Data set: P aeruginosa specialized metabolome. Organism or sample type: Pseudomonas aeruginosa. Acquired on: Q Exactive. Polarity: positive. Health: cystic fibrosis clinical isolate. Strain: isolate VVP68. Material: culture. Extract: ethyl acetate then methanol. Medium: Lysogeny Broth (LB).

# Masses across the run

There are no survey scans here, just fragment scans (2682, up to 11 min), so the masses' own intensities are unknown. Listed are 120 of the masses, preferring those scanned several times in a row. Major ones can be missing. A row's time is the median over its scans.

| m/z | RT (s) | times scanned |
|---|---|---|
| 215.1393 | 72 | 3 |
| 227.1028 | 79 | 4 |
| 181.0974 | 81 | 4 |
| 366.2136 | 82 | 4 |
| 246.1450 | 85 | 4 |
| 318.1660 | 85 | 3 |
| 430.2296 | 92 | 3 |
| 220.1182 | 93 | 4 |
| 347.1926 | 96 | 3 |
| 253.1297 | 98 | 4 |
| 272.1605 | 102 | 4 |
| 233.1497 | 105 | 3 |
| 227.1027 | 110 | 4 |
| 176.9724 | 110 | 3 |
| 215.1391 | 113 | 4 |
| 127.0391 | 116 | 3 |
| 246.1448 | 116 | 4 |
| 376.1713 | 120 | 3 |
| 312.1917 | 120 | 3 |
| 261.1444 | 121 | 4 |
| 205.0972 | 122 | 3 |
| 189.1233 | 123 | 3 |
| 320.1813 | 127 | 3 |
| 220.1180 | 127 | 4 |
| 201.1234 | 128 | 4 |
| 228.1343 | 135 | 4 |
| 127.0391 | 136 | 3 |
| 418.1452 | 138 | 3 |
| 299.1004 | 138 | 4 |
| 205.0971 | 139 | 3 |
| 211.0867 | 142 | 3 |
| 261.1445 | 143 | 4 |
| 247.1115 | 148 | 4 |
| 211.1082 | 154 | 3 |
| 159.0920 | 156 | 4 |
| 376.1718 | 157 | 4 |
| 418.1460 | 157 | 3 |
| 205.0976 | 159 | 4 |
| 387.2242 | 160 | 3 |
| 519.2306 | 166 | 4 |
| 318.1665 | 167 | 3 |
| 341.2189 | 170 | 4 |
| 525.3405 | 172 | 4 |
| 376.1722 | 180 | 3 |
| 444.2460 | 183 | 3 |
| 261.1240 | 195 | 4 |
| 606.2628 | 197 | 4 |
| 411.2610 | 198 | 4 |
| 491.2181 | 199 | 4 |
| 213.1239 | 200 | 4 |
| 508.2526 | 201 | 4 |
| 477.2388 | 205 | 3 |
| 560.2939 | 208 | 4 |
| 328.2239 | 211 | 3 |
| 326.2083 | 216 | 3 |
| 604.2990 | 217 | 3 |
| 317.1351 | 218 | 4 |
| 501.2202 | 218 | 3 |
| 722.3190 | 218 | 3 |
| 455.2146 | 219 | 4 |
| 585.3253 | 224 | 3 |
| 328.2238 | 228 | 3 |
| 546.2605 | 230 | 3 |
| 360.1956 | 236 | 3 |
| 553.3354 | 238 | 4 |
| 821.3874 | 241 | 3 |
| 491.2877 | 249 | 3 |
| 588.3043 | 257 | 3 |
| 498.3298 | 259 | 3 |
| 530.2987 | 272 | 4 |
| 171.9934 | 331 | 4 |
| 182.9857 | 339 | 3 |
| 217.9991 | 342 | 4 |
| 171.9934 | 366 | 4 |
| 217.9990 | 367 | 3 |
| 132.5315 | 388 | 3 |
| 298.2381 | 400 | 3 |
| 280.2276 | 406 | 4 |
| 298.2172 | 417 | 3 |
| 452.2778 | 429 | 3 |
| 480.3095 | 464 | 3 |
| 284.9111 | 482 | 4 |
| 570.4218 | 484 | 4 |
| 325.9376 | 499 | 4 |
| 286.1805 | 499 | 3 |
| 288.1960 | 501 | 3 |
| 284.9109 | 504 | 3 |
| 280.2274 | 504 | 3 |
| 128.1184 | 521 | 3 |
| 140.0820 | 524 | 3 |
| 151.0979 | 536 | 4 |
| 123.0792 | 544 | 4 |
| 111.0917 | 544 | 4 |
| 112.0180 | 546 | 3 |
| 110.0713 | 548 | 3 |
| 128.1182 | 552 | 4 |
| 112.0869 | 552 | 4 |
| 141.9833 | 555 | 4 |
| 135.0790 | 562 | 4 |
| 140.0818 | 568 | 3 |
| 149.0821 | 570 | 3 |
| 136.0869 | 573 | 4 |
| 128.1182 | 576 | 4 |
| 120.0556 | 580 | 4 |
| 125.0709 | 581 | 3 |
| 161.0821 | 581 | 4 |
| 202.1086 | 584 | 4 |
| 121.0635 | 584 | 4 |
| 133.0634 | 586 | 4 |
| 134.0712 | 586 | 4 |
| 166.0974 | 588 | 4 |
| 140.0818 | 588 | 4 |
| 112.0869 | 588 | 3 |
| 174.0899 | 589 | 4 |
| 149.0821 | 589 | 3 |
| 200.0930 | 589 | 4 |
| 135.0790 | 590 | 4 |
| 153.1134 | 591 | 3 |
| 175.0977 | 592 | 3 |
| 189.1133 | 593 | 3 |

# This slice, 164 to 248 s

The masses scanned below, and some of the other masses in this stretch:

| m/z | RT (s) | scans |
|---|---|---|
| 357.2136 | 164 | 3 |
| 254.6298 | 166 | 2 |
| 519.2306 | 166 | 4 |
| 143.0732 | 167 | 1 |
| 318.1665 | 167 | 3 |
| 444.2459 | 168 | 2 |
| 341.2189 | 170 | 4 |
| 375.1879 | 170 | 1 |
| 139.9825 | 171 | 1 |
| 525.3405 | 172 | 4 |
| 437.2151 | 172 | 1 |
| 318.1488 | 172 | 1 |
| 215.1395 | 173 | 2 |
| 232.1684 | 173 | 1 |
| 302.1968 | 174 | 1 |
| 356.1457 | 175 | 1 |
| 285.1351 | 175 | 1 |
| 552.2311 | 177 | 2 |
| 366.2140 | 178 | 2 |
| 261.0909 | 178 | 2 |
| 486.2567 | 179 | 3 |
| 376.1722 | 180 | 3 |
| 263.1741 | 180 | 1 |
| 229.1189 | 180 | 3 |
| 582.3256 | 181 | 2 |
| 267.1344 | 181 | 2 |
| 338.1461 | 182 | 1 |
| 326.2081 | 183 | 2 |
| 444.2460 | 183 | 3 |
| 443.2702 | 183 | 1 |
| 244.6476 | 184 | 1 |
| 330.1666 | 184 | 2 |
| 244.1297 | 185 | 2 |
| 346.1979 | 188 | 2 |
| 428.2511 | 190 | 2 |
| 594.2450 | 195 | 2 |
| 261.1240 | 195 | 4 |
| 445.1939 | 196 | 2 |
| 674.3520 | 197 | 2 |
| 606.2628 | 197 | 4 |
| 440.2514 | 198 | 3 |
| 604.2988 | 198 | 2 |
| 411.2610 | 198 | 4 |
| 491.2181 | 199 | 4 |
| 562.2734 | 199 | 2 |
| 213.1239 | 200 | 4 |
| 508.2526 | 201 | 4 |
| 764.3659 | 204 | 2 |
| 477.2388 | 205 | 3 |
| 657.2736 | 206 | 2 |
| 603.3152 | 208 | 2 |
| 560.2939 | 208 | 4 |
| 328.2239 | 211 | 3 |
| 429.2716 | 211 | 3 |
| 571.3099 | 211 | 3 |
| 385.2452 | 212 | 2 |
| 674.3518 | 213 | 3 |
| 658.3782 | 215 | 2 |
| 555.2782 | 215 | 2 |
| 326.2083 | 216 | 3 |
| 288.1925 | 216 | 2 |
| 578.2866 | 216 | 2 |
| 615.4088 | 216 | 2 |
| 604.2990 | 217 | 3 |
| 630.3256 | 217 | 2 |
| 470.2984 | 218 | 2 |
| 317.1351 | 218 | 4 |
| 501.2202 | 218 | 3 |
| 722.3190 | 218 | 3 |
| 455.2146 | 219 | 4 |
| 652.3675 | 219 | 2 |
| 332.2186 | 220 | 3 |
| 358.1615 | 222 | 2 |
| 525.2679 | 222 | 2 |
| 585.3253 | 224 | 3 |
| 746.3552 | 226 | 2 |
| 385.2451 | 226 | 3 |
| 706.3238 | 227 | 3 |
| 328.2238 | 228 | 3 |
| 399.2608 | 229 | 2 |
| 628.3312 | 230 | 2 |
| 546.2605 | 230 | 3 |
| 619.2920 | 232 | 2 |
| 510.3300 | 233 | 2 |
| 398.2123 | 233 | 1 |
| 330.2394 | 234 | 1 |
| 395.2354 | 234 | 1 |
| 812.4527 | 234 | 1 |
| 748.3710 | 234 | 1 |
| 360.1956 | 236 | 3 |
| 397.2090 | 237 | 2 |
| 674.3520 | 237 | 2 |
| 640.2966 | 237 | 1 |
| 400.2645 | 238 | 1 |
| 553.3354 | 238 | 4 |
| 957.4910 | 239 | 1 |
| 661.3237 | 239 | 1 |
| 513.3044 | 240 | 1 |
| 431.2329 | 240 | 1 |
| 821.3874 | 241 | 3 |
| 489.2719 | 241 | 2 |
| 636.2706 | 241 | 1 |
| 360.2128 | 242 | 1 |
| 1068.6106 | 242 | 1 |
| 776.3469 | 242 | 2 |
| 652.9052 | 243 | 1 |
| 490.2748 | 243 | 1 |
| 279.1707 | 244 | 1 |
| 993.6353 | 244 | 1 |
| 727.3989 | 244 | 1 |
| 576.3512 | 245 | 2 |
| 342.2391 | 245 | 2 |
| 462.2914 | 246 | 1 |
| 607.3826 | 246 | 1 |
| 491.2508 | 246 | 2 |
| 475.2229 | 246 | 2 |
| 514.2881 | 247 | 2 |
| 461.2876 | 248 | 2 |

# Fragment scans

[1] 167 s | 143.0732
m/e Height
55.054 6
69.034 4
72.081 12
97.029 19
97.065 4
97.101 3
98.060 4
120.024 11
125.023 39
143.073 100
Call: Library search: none. No formula scored well.

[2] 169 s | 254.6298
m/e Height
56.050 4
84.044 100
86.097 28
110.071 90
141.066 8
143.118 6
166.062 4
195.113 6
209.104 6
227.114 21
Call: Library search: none. No formula scored well.

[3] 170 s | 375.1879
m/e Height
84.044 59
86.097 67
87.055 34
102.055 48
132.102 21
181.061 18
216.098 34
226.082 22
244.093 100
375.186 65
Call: Tentatively Asn-Glu-Ile, CCC(C)C(NC(=O)C(CCC(=O)O)NC(=O)C(N)CC(N)=O)C(=O)O or a related isomer (C15H26N4O7, [M+H]+). Estimated probability 0.52.
Assigned peaks:
  m/z 84.044 C4H6NO+
  m/z 86.097 C5H12N+
  m/z 87.055 C3H7N2O+
  m/z 102.055 C4H8NO2+
  m/z 132.102 C6H14NO2+
  m/z 181.061 C8H9N2O3+ loss of C7H18N2O4
  m/z 216.098 C8H14N3O4+ loss of C7H13NO3
  m/z 226.082 C9H12N3O4+ loss of C6H15NO3
  m/z 244.093 C9H14N3O5+ loss of C6H13NO2
  m/z 375.186 C15H27N4O7+ (precursor)
Candidates for C15H26N4O7 [M+H]+, with the chance of each:
  Asn-Glu-Ile, CCC(C)C(NC(=O)C(CCC(=O)O)NC(=O)C(N)CC(N)=O)C(=O)O: 0.34
  Asn-Glu-Leu, CC(C)CC(NC(=O)C(CCC(=O)O)NC(=O)C(N)CC(N)=O)C(=O)O: 0.03
  none of these: 0.63

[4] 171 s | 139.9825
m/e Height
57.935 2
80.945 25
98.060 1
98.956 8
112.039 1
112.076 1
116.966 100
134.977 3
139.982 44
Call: Likely inorganic or metal-containing ion. Estimated probability 0.80.

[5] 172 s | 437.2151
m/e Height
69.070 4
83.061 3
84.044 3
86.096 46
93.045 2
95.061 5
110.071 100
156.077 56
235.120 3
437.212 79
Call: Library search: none. Ranked ion formulas (unconfirmed): C19H29N6O6+ 0.24. Small ions: 156.077 C6H10N3O2+, 110.071 C5H8N3+, 86.096 C5H12N+.

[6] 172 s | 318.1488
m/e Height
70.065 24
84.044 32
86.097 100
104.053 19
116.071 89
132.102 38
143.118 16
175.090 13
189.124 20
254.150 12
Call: Tentatively Met-Ala-Pro, CSCCC(N)C(=O)NC(C)C(=O)N1CCCC1C(=O)O or a related isomer (C13H23N3O4S, [M+H]+). Estimated probability 0.51.
Assigned peaks:
  m/z 70.065 C4H8N+
  m/z 84.044 C4H6NO+
  m/z 86.097 C5H12N+
  m/z 104.053 C4H10NS+
  m/z 116.071 C5H10NO2+
  m/z 132.102 C6H14NO2+ loss of C7H10N2O2S
  m/z 143.118 C7H15N2O+ loss of C6H9NO3S
  m/z 175.090 C7H15N2OS+ loss of C6H9NO3
  m/z 189.124 C8H17N2O3+ loss of C5H7NOS
  m/z 254.150 C12H20N3O3+ loss of CH4OS
Candidates for C13H23N3O4S [M+H]+, with the chance of each:
  Met-Ala-Pro, CSCCC(N)C(=O)NC(C)C(=O)N1CCCC1C(=O)O: 0.43
  none of these: 0.57

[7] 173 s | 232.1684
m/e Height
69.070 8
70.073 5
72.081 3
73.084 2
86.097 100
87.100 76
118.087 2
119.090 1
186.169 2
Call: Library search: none. No formula scored well. Small ions: 86.097 C5H12N+, 69.070 C5H9+.

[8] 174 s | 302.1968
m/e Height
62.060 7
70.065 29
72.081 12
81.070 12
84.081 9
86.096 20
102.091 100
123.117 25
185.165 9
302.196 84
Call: Ion formula probably C15H28NO5+. Estimated probability 0.74.
Assigned peaks:
  m/z 62.060 C2H8NO+
  m/z 70.065 C4H8N+
  m/z 72.081 C4H10N+
  m/z 81.070 C6H9+
  m/z 84.081 C5H10N+
  m/z 86.096 C5H12N+
  m/z 102.091 C5H12NO+
  m/z 123.117 C9H15+ loss of C6H13NO5
  m/z 302.196 C15H28NO5+ (precursor)
Candidates for C15H27NO5 [M+H]+, with the chance of each:
  CC1(C)CC(OC(=O)CCC(=O)O)CC(C)(C)N1CCO: 0.18
  CCON1C(C)(C)CC(OC(=O)CCC(=O)O)CC1(C)C: 0.05
  none of these: 0.77

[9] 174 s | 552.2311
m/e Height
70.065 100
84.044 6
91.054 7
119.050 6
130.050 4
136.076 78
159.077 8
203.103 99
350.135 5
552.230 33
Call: Tentatively CC(NC(=O)C(N)CC(=O)O)C(=O)NC(Cc1ccc(O)cc1)C(=O)N1CCCC1C(=O)NC(CO)C(=O)O or a related isomer (C24H33N5O10, [M+H]+). Estimated probability 0.52.
Assigned peaks:
  m/z 70.065 C4H8N+
  m/z 84.044 C4H6NO+
  m/z 91.054 C7H7+
  m/z 119.050 C8H7O+
  m/z 136.076 C8H10NO+
  m/z 159.077 C6H11N2O3+
  m/z 203.103 C8H15N2O4+
  m/z 350.135 C16H20N3O6+
  m/z 552.230 C24H34N5O10+ (precursor)
Candidates for C24H33N5O10 [M+H]+, with the chance of each:
  CC(NC(=O)C(N)CC(=O)O)C(=O)NC(Cc1ccc(O)cc1)C(=O)N1CCCC1C(=O)NC(CO)C(=O)O: 0.24
  NCC(=O)NC(CCC(=O)O)C(=O)NC(Cc1ccc(O)cc1)C(=O)N1CCCC1C(=O)NC(CO)C(=O)O (in silico): 0.03
  none of these: 0.73

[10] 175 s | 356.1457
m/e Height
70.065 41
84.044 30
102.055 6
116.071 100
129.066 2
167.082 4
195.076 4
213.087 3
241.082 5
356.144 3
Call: C15H22N3O7+; most likely C15H21N3O7 as [M+H]+. No structure assigned. Estimated probability 0.73.
Assigned peaks:
  m/z 70.065 C4H8N+
  m/z 84.044 C4H6NO+
  m/z 102.055 C4H8NO2+
  m/z 116.071 C5H10NO2+
  m/z 167.082 C8H11N2O2+ loss of C7H11NO5
  m/z 241.082 C10H13N2O5+ loss of C5H9NO2
  m/z 356.144 C15H22N3O7+ (precursor)
Candidates, with the chance of each:
  Glu-Glu-Pro, NC(CCC(=O)O)C(=O)NC(CCC(=O)O)C(=O)N1CCCC1C(=O)O as [M+H-H2O]+: 0.18
  O=C(O)CCC(NC(=O)C1CCC(=O)N1)C(=O)N1CCCC1C(=O)O as [M+H]+ (in silico): 0.13
  none of these: 0.69

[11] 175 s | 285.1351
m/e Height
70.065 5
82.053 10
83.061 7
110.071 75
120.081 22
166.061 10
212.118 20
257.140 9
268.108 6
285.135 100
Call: [M+H]+ of C15H16N4O2; probably CYCLO(-HIS-PHE), O=C1NC(Cc2cnc[nH]2)C(=O)NC1Cc1ccccc1 or a near isomer. Estimated probability 0.71. Likely class: Carboxylic acids and derivatives.
Assigned peaks:
  m/z 70.065 C4H8N+
  m/z 83.061 C4H7N2+
  m/z 110.071 C5H8N3+ loss of C10H9NO2
  m/z 120.081 C8H10N+ loss of C7H7N3O2
  m/z 166.061 C7H8N3O2+ loss of C8H9N
  m/z 212.118 C13H14N3+ loss of C2H3NO2
  m/z 257.140 C14H17N4O+ loss of CO
  m/z 268.108 C15H14N3O2+ loss of NH3
  m/z 285.135 C15H17N4O2+ (precursor)

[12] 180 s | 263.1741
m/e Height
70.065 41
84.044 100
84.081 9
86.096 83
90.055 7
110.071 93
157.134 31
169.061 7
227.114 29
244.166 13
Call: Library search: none. No formula scored well. Small ions: 157.134 C8H17N2O+, 90.055 C3H8NO2+, 86.096 C5H12N+, 84.081 C5H10N+, 84.044 C4H6NO+, 70.065 C4H8N+.

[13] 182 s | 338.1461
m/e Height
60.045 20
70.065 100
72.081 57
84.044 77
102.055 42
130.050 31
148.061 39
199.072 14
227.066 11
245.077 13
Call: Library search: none. No formula scored well. Small ions: 130.050 C5H8NO3+, 102.055 C4H8NO2+, 84.044 C4H6NO+, 72.081 C4H10N+, 70.065 C4H8N+, 60.045 C2H6NO+.

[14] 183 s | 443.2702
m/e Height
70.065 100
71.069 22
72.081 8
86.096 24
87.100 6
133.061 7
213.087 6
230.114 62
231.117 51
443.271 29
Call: C20H36N5O6+; most likely C20H35N5O6 as [M+H]+. No structure assigned. The selected precursor is its M+1 isotope peak. Estimated probability 0.87.

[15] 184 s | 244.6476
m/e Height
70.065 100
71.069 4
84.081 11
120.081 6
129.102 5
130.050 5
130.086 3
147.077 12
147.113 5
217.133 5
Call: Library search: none. No formula scored well.

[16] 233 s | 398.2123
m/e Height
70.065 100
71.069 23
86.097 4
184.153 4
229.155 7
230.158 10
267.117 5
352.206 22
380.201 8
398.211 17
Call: C18H29N4O6+; most likely C18H28N4O6 as [M+H]+. No structure assigned. The selected precursor is its M+1 isotope peak. Estimated probability 0.81.

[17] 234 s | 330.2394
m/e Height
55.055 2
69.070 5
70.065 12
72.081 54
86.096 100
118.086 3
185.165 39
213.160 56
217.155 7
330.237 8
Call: C16H32N3O4+; most likely C16H31N3O4 as [M+H]+. No structure assigned. Estimated probability 0.99.
Assigned peaks:
  m/z 69.070 C5H9+
  m/z 70.065 C4H8N+
  m/z 72.081 C4H10N+
  m/z 86.096 C5H12N+
  m/z 185.165 C10H21N2O+ loss of C6H11NO3
  m/z 213.160 C11H21N2O2+ loss of C5H11NO2
  m/z 217.155 C10H21N2O3+ loss of C6H11NO
  m/z 330.237 C16H32N3O4+ (precursor)
Candidates for C16H31N3O4 [M+H]+, with the chance of each:
  Leu-Val-Val, CC(C)CC(N)C(=O)NC(C(=O)NC(C(=O)O)C(C)C)C(C)C: 0.11
  Ile-Val-Val, CCC(C)C(N)C(=O)NC(C(=O)NC(C(=O)O)C(C)C)C(C)C: 0.05
  Val-Ile-Val, CCC(C)C(NC(=O)C(N)C(C)C)C(=O)NC(C(=O)O)C(C)C: 0.05
  Val-Leu-Val, CC(C)CC(NC(=O)C(N)C(C)C)C(=O)NC(C(=O)O)C(C)C: 0.03
  none of these: 0.76

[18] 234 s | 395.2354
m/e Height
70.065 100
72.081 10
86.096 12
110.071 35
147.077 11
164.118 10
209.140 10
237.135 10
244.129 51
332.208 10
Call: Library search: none. No formula scored well. Small ions: 147.077 C5H11N2O3+, 86.096 C5H12N+, 72.081 C4H10N+, 70.065 C4H8N+.

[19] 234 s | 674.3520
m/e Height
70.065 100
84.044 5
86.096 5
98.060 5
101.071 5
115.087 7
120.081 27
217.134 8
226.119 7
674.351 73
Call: Tentatively CC(C)C(NC(=O)C(CO)NC(=O)C(CCC(N)=O)NC(=O)C1CCCN1C(=O)C1CCCN1C(=O)C(N)Cc1ccccc1)C(=O)O or a related isomer (C32H47N7O9, [M+H]+). Estimated probability 0.70. Likely class: Polypeptides.
Assigned peaks:
  m/z 70.065 C4H8N+
  m/z 84.044 C4H6NO+
  m/z 86.096 C5H12N+
  m/z 98.060 C5H8NO+
  m/z 101.071 C4H9N2O+
  m/z 115.087 C5H11N2O+
  m/z 120.081 C8H10N+
  m/z 217.134 C13H17N2O+
  m/z 226.119 C10H16N3O3+
  m/z 674.351 C32H48N7O9+ (precursor)

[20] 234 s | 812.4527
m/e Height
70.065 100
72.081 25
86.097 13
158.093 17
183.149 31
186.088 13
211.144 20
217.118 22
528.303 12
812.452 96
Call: Ion formula probably C36H62N9O12+. Estimated probability 0.74.
Assigned peaks:
  m/z 70.065 C4H8N+
  m/z 72.081 C4H10N+
  m/z 86.097 C5H12N+
  m/z 158.093 C6H12N3O2+
  m/z 183.149 C10H19N2O+
  m/z 186.088 C7H12N3O3+
  m/z 211.144 C11H19N2O2+
  m/z 217.118 C9H17N2O4+
  m/z 812.452 C36H62N9O12+ (precursor)

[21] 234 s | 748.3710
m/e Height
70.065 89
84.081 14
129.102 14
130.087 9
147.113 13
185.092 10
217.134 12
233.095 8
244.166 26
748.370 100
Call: [M+H]+ of C35H53N7O9S; probably CSCCC(NC(=O)C(N)CCC(=O)O)C(=O)N1CCCC1C(=O)NC(Cc1ccccc1)C(=O)N1CCCC1C(=O)NC(CCCCN)C(=O)O or a near isomer. Estimated probability 0.78. Likely class: Polypeptides.
Assigned peaks:
  m/z 70.065 C4H8N+
  m/z 84.081 C5H10N+
  m/z 129.102 C6H13N2O+
  m/z 130.087 C6H12NO2+
  m/z 147.113 C6H15N2O2+
  m/z 185.092 C8H13N2O3+
  m/z 217.134 C13H17N2O+
  m/z 244.166 C11H22N3O3+
  m/z 748.370 C35H54N7O9S+ (precursor)

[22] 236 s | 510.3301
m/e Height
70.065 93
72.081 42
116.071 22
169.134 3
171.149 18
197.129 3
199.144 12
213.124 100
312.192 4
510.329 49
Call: [M+H]+ of C25H43N5O6; probably CC(C)C(N)C(=O)NC(C(=O)NC(C(=O)N1CCCC1C(=O)N1CCCC1C(=O)O)C(C)C)C(C)C or a near isomer. Estimated probability 0.80.
Assigned peaks:
  m/z 70.065 C4H8N+
  m/z 72.081 C4H10N+
  m/z 116.071 C5H10NO2+
  m/z 171.149 C9H19N2O+
  m/z 199.144 C10H19N2O2+
  m/z 213.124 C10H17N2O3+
  m/z 312.192 C15H26N3O4+ loss of C10H18N2O2
  m/z 510.329 C25H44N5O6+ (precursor)

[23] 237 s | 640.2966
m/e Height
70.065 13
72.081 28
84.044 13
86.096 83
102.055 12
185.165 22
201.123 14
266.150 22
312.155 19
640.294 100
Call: C25H47N5O12P+; most likely C25H46N5O12P as [M+H]+. No structure assigned. Estimated probability 0.72.
Assigned peaks:
  m/z 70.065 C4H8N+
  m/z 72.081 C4H10N+
  m/z 84.044 C4H6NO+
  m/z 86.096 C5H12N+
  m/z 102.055 C4H8NO2+
  m/z 185.165 C10H21N2O+
  m/z 201.123 C9H17N2O3+
  m/z 266.150 C13H20N3O3+
  m/z 312.155 C14H22N3O5+
  m/z 640.294 C25H47N5O12P+ (precursor)

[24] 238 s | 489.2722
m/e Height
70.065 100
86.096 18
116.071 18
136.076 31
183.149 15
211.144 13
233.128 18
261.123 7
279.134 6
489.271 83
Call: Tentatively CC(C)CC(N)C(=O)N1CCCC1C(=O)NC(Cc1ccc(O)cc1)C(=O)N1CCCC1C(=O)O or a related isomer (C25H36N4O6, [M+H]+). Estimated probability 0.67.
Assigned peaks:
  m/z 70.065 C4H8N+
  m/z 86.096 C5H12N+
  m/z 116.071 C5H10NO2+
  m/z 136.076 C8H10NO+
  m/z 183.149 C10H19N2O+
  m/z 211.144 C11H19N2O2+
  m/z 233.128 C13H17N2O2+
  m/z 261.123 C14H17N2O3+
  m/z 279.134 C14H19N2O4+
  m/z 489.271 C25H37N4O6+ (precursor)

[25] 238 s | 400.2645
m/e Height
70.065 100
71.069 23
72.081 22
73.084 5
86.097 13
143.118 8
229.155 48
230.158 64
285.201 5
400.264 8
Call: Ion formula probably C19H35N4O5+. The selected precursor is its M+1 isotope peak. Estimated probability 0.54.

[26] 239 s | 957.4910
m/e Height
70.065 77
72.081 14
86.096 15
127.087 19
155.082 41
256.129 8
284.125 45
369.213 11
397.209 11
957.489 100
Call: Ion formula probably C41H69N10O16+. Estimated probability 0.69.
Assigned peaks:
  m/z 70.065 C4H8N+
  m/z 72.081 C4H10N+
  m/z 86.096 C5H12N+
  m/z 127.087 C6H11N2O+
  m/z 155.082 C7H11N2O2+
  m/z 256.129 C11H18N3O4+
  m/z 957.489 C41H69N10O16+ (precursor)

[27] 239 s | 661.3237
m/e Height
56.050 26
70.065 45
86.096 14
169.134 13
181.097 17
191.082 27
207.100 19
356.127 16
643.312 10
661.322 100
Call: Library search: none. Ranked ion formulas (unconfirmed): C36H45N4O8+ 0.14. Neutral losses: H2O to 643.312. Small ions: 86.096 C5H12N+, 70.065 C4H8N+, 56.050 C3H6N+.

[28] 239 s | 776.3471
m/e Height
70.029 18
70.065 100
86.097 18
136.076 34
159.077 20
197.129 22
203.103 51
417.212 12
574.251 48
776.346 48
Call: C35H50N7O13+; most likely C35H49N7O13 as [M+H]+. No structure assigned. Estimated probability 0.88.
Assigned peaks:
  m/z 70.029 C3H4NO+
  m/z 70.065 C4H8N+
  m/z 86.097 C5H12N+
  m/z 136.076 C8H10NO+
  m/z 159.077 C6H11N2O3+
  m/z 197.129 C10H17N2O2+
  m/z 203.103 C8H15N2O4+
  m/z 776.346 C35H50N7O13+ (precursor)
Candidates for C35H49N7O13 [M+H]+, with the chance of each:
  CC(C)CC(NC(=O)C1CCC(=O)N1)C(=O)NC(CC(=O)O)C(=O)NC(C)C(=O)NC(Cc1ccc(O)cc1)C(=O)N1CCCC1C(=O)NC(CO)C(=O)O (in silico): 0.13
  CCC(C)C(NC(=O)C1CCC(=O)N1)C(=O)NC(CC(=O)O)C(=O)NC(C)C(=O)NC(Cc1ccc(O)cc1)C(=O)N1CCCC1C(=O)NC(CO)C(=O)O (in silico): 0.05
  none of these: 0.82

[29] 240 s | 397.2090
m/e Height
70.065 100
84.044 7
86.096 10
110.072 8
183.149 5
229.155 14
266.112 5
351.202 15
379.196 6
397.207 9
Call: C18H29N4O6+; most likely C18H28N4O6 as [M+H]+. No structure assigned. Estimated probability 0.88.
Assigned peaks:
  m/z 70.065 C4H8N+
  m/z 84.044 C4H6NO+
  m/z 86.096 C5H12N+
  m/z 110.072 C5H8N3+
  m/z 183.149 C10H19N2O+
  m/z 229.155 C11H21N2O3+ loss of C7H8N2O3
  m/z 351.202 C17H27N4O4+ loss of CH2O2
  m/z 379.196 C18H27N4O5+ loss of H2O
  m/z 397.207 C18H29N4O6+ (precursor)
Candidates for C18H28N4O6 [M+H]+, with the chance of each:
  CCC(C)C(NC(=O)C1CCCN1C(=O)CNC(=O)C1CCC(=O)N1)C(=O)O (in silico): 0.11
  CC(C)CC(NC(=O)C1CCCN1C(=O)CNC(=O)C1CCC(=O)N1)C(=O)O (in silico): 0.03
  none of these: 0.86

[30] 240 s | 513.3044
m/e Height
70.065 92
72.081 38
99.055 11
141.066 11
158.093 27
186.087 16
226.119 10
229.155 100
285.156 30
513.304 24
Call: Ion formula probably C23H41N6O7+. Estimated probability 0.59.
Assigned peaks:
  m/z 70.065 C4H8N+
  m/z 72.081 C4H10N+
  m/z 99.055 C4H7N2O+
  m/z 141.066 C6H9N2O2+
  m/z 158.093 C6H12N3O2+
  m/z 186.087 C7H12N3O3+
  m/z 226.119 C10H16N3O3+
  m/z 229.155 C11H21N2O3+
  m/z 285.156 C12H21N4O4+
  m/z 513.304 C23H41N6O7+ (precursor)

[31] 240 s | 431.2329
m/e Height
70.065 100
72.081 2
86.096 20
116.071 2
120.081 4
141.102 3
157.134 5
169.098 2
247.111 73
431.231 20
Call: C19H35N4O5S+; most likely C19H34N4O5S as [M+H]+. No structure assigned. Estimated probability 0.99.
Assigned peaks:
  m/z 70.065 C4H8N+
  m/z 86.096 C5H12N+
  m/z 157.134 C8H17N2O+
  m/z 247.111 C10H19N2O3S+ loss of C9H16N2O2
  m/z 431.231 C19H35N4O5S+ (precursor)
Candidates for C19H34N4O5S [M+H]+, with the chance of each:
  CCC(C)C(NC(=O)C(C)N)C(=O)N1CCCC1C(=O)NC(CCSC)C(=O)O: 0.26
  CSCCC(NC(=O)C1CCCN1C(=O)C(CC(C)C)NC(=O)C(C)N)C(=O)O: 0.16
  none of these: 0.58

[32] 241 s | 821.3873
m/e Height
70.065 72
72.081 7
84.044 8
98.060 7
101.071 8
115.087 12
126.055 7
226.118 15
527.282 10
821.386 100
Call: Ion formula probably C37H57N8O11S+. Estimated probability 0.59.
Assigned peaks:
  m/z 70.065 C4H8N+
  m/z 72.081 C4H10N+
  m/z 84.044 C4H6NO+
  m/z 98.060 C5H8NO+
  m/z 101.071 C4H9N2O+
  m/z 115.087 C5H11N2O+
  m/z 126.055 C6H8NO2+
  m/z 226.118 C10H16N3O3+
  m/z 821.386 C37H57N8O11S+ (precursor)

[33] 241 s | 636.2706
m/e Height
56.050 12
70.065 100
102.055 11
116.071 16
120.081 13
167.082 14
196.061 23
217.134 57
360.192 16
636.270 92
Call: C29H42N5O9S+; most likely C29H41N5O9S as [M+H]+. No structure assigned. Estimated probability 0.88.
Assigned peaks:
  m/z 56.050 C3H6N+
  m/z 70.065 C4H8N+
  m/z 102.055 C4H8NO2+
  m/z 116.071 C5H10NO2+
  m/z 120.081 C8H10N+
  m/z 167.082 C8H11N2O2+
  m/z 196.061 C9H10NO4+
  m/z 217.134 C13H17N2O+
  m/z 636.270 C29H42N5O9S+ (precursor)
Candidates for C29H41N5O9S [M+H]+, with the chance of each:
  CS(=O)CCC(NC(=O)C(N)CCC(=O)O)C(=O)N1CCCC1C(=O)NC(Cc1ccccc1)C(=O)N1CCCC1C(=O)O (in silico): 0.15
  none of these: 0.85

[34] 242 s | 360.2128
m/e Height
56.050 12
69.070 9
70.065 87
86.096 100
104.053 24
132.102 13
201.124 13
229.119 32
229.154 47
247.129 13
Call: C16H30N3O6+; most likely C16H29N3O6 as [M+H]+. No structure assigned. A better scan would help confirm this. Estimated probability 0.82.
Assigned peaks:
  m/z 56.050 C3H6N+
  m/z 69.070 C5H9+
  m/z 70.065 C4H8N+
  m/z 86.096 C5H12N+
  m/z 132.102 C6H14NO2+
  m/z 201.124 C9H17N2O3+ loss of C7H13NO3
  m/z 229.119 C10H17N2O4+ loss of C6H13NO2
  m/z 229.154 C11H21N2O3+ loss of C5H9NO3
  m/z 247.129 C10H19N2O5+ loss of C6H11NO
Candidates for C16H29N3O6 [M+H]+, with the chance of each:
  Ile-Asp-Ile, CCC(C)C(N)C(=O)NC(CC(=O)O)C(=O)NC(C(=O)O)C(C)CC: 0.10
  Leu-Asp-Ile, CCC(C)C(NC(=O)C(CC(=O)O)NC(=O)C(N)CC(C)C)C(=O)O: 0.07
  Ile-Asp-Leu, CCC(C)C(N)C(=O)NC(CC(=O)O)C(=O)NC(CC(C)C)C(=O)O: 0.05
  Leu-Asp-Leu, CC(C)CC(N)C(=O)NC(CC(=O)O)C(=O)NC(CC(C)C)C(=O)O: 0.04
  none of these: 0.74

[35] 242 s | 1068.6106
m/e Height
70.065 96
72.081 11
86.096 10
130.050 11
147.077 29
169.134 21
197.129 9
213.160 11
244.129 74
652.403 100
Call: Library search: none. No formula scored well. Small ions: 169.134 C9H17N2O+, 147.077 C5H11N2O3+, 130.050 C5H8NO3+, 86.096 C5H12N+, 72.081 C4H10N+, 70.065 C4H8N+.

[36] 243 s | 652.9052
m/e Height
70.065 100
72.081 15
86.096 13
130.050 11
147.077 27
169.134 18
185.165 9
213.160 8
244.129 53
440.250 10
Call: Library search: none. No formula scored well. Small ions: 147.077 C5H11N2O3+, 130.050 C5H8NO3+, 86.096 C5H12N+, 72.081 C4H10N+, 70.065 C4H8N+.

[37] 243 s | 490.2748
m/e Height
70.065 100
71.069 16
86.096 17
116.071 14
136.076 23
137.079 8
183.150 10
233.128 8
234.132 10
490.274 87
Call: Tentatively CC(C)CC(N)C(=O)N1CCCC1C(=O)NC(Cc1ccc(O)cc1)C(=O)N1CCCC1C(=O)O or a related isomer (C25H36N4O6, [M+H]+). The selected precursor is its M+1 isotope peak. Estimated probability 0.61.

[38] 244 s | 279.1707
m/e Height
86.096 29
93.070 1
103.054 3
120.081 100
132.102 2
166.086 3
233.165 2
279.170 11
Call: Tentatively H-Phe-Leu-OH, CC(C)CC(NC(=O)C(N)Cc1ccccc1)C(=O)O or a related isomer (C15H22N2O3, [M+H]+). Estimated probability 0.55. Likely class: Carboxylic acids and derivatives.
Assigned peaks:
  m/z 86.096 C5H12N+ loss of C10H11NO3
  m/z 120.081 C8H10N+ loss of C7H13NO3
  m/z 279.170 C15H23N2O3+ (precursor)

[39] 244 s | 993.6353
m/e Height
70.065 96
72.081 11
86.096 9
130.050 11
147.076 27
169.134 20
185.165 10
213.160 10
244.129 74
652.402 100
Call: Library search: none. No formula scored well. Small ions: 169.134 C9H17N2O+, 147.076 C5H11N2O3+, 130.050 C5H8NO3+, 86.096 C5H12N+, 72.081 C4H10N+, 70.065 C4H8N+.

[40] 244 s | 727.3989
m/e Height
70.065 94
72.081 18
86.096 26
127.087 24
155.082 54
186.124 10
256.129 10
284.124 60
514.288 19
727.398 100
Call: Ion formula probably C32H55N8O11+. Estimated probability 0.64.
Assigned peaks:
  m/z 70.065 C4H8N+
  m/z 72.081 C4H10N+
  m/z 86.096 C5H12N+
  m/z 127.087 C6H11N2O+
  m/z 155.082 C7H11N2O2+
  m/z 186.124 C8H16N3O2+
  m/z 284.124 C12H18N3O5+
  m/z 514.288 C23H40N5O8+
  m/z 727.398 C32H55N8O11+ (precursor)

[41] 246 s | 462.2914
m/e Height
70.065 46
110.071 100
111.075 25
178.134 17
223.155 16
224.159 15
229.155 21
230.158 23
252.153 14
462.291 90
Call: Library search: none. No formula scored well. Small ions: 110.071 C5H8N3+, 70.065 C4H8N+.

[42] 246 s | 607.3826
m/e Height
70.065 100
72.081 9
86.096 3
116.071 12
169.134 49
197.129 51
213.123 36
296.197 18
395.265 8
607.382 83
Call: Tentatively CC(C)C(NC(=O)C1CCCN1)C(=O)NC(C(=O)NC(C(=O)N1CCCC1C(=O)N1CCCC1C(=O)O)C(C)C)C(C)C or a related isomer (C30H50N6O7, [M+H]+). Estimated probability 0.61.
Assigned peaks:
  m/z 70.065 C4H8N+
  m/z 72.081 C4H10N+
  m/z 116.071 C5H10NO2+
  m/z 169.134 C9H17N2O+
  m/z 197.129 C10H17N2O2+
  m/z 213.123 C10H17N2O3+
  m/z 296.197 C15H26N3O3+
  m/z 395.265 C20H35N4O4+
  m/z 607.382 C30H51N6O7+ (precursor)

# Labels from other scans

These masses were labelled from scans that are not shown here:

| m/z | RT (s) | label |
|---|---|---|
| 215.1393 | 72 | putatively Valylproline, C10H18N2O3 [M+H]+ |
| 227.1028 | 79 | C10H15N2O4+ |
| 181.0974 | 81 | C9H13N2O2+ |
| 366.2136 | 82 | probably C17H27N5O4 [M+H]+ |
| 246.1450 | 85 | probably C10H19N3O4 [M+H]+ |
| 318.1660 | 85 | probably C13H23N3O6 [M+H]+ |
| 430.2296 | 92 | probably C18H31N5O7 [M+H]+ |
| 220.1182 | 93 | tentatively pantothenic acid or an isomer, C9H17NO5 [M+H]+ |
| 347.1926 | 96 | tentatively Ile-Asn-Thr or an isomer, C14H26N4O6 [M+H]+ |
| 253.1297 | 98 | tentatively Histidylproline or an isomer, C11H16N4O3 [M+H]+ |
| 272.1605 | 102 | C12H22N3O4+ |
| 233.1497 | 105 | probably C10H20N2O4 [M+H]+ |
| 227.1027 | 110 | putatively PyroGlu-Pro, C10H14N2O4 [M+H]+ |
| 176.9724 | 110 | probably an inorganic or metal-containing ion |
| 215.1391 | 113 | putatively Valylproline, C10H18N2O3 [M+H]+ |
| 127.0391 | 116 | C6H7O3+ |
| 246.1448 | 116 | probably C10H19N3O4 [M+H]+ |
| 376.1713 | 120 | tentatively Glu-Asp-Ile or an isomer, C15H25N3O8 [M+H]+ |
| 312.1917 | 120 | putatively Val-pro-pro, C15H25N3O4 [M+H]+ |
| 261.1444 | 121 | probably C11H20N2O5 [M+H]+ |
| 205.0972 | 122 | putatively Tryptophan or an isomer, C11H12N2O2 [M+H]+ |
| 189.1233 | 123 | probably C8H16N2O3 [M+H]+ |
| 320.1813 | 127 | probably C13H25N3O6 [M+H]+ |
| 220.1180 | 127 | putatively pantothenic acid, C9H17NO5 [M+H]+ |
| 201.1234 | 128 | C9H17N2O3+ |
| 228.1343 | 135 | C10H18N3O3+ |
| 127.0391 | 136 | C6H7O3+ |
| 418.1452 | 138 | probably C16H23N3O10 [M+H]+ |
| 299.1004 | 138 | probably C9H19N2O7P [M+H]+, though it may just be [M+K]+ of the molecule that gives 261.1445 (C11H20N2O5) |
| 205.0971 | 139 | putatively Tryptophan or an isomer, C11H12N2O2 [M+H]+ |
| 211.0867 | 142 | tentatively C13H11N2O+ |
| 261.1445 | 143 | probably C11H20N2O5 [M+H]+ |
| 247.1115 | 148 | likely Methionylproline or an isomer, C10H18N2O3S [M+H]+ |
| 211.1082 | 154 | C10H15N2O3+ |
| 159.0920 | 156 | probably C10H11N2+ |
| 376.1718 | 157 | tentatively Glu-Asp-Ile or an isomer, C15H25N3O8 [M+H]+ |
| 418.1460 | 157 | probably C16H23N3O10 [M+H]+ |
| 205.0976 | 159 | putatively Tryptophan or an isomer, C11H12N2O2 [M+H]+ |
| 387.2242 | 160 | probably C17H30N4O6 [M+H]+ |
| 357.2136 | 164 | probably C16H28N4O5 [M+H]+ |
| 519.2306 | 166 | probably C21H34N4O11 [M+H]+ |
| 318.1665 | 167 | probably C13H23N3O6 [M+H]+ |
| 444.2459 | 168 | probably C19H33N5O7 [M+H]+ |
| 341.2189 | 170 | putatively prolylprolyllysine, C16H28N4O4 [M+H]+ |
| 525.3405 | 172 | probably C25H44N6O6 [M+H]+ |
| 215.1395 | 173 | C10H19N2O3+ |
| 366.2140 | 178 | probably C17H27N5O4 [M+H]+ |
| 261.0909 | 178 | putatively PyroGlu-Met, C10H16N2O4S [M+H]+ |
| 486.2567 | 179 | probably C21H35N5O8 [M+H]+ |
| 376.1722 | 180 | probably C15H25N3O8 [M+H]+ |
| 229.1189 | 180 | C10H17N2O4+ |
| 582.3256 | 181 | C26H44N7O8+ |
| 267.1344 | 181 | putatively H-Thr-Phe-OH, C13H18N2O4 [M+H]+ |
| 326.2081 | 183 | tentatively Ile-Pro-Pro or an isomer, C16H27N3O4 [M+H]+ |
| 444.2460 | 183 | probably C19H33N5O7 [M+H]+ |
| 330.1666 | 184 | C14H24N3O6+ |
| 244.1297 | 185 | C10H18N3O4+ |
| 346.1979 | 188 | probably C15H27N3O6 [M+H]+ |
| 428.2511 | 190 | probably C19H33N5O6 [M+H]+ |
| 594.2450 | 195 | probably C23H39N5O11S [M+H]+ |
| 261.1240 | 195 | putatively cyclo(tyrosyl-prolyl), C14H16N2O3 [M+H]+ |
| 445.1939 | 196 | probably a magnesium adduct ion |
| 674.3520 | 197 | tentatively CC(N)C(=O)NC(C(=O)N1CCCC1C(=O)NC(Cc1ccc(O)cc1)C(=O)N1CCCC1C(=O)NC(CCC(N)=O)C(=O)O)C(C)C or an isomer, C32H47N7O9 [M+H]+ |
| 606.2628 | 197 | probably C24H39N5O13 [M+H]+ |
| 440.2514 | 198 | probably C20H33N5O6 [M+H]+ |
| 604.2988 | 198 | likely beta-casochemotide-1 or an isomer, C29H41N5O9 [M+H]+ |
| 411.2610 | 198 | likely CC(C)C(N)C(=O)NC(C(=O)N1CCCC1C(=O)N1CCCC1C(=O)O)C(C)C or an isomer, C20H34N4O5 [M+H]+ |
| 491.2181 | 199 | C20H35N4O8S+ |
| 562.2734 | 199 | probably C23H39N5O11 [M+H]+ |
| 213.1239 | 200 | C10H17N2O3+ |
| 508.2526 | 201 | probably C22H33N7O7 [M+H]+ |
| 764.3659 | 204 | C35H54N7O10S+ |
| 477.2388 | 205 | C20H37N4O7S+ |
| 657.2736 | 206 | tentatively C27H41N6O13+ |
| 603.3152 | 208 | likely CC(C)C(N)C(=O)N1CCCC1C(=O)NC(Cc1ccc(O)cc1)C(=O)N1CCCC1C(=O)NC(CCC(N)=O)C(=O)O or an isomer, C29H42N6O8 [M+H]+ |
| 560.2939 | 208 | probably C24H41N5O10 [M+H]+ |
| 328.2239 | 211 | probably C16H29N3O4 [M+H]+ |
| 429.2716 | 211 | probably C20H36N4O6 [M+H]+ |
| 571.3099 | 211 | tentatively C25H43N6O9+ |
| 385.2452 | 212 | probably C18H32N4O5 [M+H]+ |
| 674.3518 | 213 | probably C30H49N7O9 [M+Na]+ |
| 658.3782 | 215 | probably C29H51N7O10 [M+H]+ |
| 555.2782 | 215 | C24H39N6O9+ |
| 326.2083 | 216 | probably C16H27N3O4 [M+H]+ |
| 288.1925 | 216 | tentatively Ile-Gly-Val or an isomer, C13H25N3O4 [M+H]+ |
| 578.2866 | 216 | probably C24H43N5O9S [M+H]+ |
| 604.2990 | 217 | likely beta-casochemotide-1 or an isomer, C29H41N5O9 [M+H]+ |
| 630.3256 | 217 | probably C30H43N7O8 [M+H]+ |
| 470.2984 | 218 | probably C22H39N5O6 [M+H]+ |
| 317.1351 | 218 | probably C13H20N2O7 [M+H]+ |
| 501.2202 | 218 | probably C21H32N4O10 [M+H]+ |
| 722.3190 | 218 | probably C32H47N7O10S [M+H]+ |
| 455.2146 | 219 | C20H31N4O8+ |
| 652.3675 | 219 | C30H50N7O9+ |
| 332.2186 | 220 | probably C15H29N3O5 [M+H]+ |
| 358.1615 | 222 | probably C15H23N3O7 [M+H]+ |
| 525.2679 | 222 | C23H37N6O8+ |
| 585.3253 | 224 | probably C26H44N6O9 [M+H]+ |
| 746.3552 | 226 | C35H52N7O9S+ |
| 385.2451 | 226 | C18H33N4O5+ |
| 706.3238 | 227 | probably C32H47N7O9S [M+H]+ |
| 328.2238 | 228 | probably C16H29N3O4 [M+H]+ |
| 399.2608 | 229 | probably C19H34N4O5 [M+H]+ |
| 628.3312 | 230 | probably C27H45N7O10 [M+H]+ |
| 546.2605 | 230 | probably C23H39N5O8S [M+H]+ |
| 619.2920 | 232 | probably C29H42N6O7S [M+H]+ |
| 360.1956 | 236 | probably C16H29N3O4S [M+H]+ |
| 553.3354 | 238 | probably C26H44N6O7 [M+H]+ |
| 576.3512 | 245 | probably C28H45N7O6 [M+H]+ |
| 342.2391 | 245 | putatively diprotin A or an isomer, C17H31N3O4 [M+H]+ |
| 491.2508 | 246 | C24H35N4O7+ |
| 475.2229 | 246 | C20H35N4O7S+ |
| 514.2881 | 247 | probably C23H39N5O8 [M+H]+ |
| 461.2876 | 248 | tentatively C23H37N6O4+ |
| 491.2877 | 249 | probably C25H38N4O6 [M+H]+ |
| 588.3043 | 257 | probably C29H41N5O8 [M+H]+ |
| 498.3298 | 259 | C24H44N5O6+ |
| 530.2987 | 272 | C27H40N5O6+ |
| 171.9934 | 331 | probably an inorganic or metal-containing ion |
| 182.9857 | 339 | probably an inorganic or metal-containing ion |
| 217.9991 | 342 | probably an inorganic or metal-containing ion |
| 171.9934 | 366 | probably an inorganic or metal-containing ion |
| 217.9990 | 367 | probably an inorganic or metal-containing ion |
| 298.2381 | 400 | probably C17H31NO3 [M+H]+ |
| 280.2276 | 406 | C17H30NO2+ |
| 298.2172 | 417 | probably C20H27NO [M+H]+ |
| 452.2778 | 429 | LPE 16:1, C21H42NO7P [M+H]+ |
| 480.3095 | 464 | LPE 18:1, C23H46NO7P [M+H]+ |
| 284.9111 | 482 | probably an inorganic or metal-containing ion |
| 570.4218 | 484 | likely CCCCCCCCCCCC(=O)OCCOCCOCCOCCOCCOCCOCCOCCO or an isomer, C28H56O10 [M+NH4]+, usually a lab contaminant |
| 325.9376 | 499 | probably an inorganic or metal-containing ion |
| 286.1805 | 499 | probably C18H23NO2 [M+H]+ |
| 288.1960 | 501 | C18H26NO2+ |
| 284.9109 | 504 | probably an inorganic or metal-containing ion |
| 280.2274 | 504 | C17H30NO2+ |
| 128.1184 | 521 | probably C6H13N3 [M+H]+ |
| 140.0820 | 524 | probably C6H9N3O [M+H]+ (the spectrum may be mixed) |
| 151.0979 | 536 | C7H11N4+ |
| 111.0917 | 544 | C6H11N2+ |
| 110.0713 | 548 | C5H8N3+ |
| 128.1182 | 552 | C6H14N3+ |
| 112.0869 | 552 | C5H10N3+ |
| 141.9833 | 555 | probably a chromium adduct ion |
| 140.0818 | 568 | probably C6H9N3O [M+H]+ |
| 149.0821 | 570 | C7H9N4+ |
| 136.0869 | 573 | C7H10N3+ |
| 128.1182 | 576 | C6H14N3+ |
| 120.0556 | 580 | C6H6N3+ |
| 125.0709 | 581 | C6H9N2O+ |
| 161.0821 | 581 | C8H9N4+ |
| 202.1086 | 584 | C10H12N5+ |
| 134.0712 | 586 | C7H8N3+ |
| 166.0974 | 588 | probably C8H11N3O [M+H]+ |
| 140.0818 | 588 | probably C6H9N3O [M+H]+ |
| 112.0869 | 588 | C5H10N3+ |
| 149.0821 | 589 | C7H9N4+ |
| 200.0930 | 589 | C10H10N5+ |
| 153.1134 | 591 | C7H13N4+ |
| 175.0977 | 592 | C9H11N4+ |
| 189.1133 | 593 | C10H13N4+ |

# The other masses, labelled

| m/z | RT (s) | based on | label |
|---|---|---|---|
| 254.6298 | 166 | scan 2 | no label |
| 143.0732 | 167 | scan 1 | no label |
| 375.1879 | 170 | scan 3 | tentatively Asn-Glu-Ile or an isomer, C15H26N4O7 [M+H]+ |
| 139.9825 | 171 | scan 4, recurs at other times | probably an inorganic or metal-containing ion (perhaps background, or a peak's tail) |
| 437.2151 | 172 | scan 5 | no label |
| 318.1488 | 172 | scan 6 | tentatively Met-Ala-Pro or an isomer, C13H23N3O4S [M+H]+ |
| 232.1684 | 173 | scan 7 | no label |
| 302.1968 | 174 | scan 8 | tentatively C15H28NO5+ |
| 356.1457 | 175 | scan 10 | probably C15H21N3O7 [M+H]+ |
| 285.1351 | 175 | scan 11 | likely CYCLO(-HIS-PHE) or an isomer, C15H16N4O2 [M+H]+ |
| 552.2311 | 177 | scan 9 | tentatively CC(NC(=O)C(N)CC(=O)O)C(=O)NC(Cc1ccc(O)cc1)C(=O)N1CCCC1C(=O)NC(CO)C(=O)O or an isomer, C24H33N5O10 [M+H]+ |
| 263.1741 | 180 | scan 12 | no label |
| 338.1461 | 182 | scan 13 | no label |
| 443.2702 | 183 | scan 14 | perhaps an isotope peak of C20H36N5O6+ |
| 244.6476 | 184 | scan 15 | no label |
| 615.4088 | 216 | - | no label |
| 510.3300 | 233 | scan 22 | likely CC(C)C(N)C(=O)NC(C(=O)NC(C(=O)N1CCCC1C(=O)N1CCCC1C(=O)O)C(C)C)C(C)C or an isomer, C25H43N5O6 [M+H]+ |
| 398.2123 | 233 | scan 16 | perhaps an isotope peak of C18H29N4O6+ |
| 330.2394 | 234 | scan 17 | probably C16H31N3O4 [M+H]+ |
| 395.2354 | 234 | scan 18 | no label |
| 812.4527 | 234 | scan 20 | tentatively C36H62N9O12+ |
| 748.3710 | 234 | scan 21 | likely CSCCC(NC(=O)C(N)CCC(=O)O)C(=O)N1CCCC1C(=O)NC(Cc1ccccc1)C(=O)N1CCCC1C(=O)NC(CCCCN)C(=O)O or an isomer, C35H53N7O9S [M+H]+ |
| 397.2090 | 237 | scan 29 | probably C18H28N4O6 [M+H]+ |
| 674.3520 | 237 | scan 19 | tentatively CC(C)C(NC(=O)C(CO)NC(=O)C(CCC(N)=O)NC(=O)C1CCCN1C(=O)C1CCCN1C(=O)C(N)Cc1ccccc1)C(=O)O or an isomer, C32H47N7O9 [M+H]+ |
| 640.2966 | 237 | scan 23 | probably C25H46N5O12P [M+H]+ |
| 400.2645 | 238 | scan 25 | perhaps an isotope peak of C19H35N4O5+ |
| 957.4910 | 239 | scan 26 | tentatively C41H69N10O16+ |
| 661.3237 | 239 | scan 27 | no label |
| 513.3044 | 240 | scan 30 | tentatively C23H41N6O7+ |
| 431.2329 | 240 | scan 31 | probably C19H34N4O5S [M+H]+ |
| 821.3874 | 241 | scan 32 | tentatively C37H57N8O11S+ |
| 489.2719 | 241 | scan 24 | tentatively CC(C)CC(N)C(=O)N1CCCC1C(=O)NC(Cc1ccc(O)cc1)C(=O)N1CCCC1C(=O)O or an isomer, C25H36N4O6 [M+H]+ |
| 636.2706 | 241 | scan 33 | probably C29H41N5O9S [M+H]+ |
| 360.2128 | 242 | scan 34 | probably C16H29N3O6 [M+H]+ |
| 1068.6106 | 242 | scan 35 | no label |
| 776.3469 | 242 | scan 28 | probably C35H49N7O13 [M+H]+ |
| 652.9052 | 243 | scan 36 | no label |
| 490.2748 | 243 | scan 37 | perhaps an isotope peak of C25H37N4O6+ |
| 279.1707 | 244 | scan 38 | tentatively H-Phe-Leu-OH or an isomer, C15H22N2O3 [M+H]+ |
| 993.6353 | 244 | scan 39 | no label |
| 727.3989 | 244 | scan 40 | tentatively C32H55N8O11+ |
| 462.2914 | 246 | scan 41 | no label |
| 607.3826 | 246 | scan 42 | tentatively CC(C)C(NC(=O)C1CCCN1)C(=O)NC(C(=O)NC(C(=O)N1CCCC1C(=O)N1CCCC1C(=O)O)C(C)C)C(C)C or an isomer, C30H50N6O7 [M+H]+ |
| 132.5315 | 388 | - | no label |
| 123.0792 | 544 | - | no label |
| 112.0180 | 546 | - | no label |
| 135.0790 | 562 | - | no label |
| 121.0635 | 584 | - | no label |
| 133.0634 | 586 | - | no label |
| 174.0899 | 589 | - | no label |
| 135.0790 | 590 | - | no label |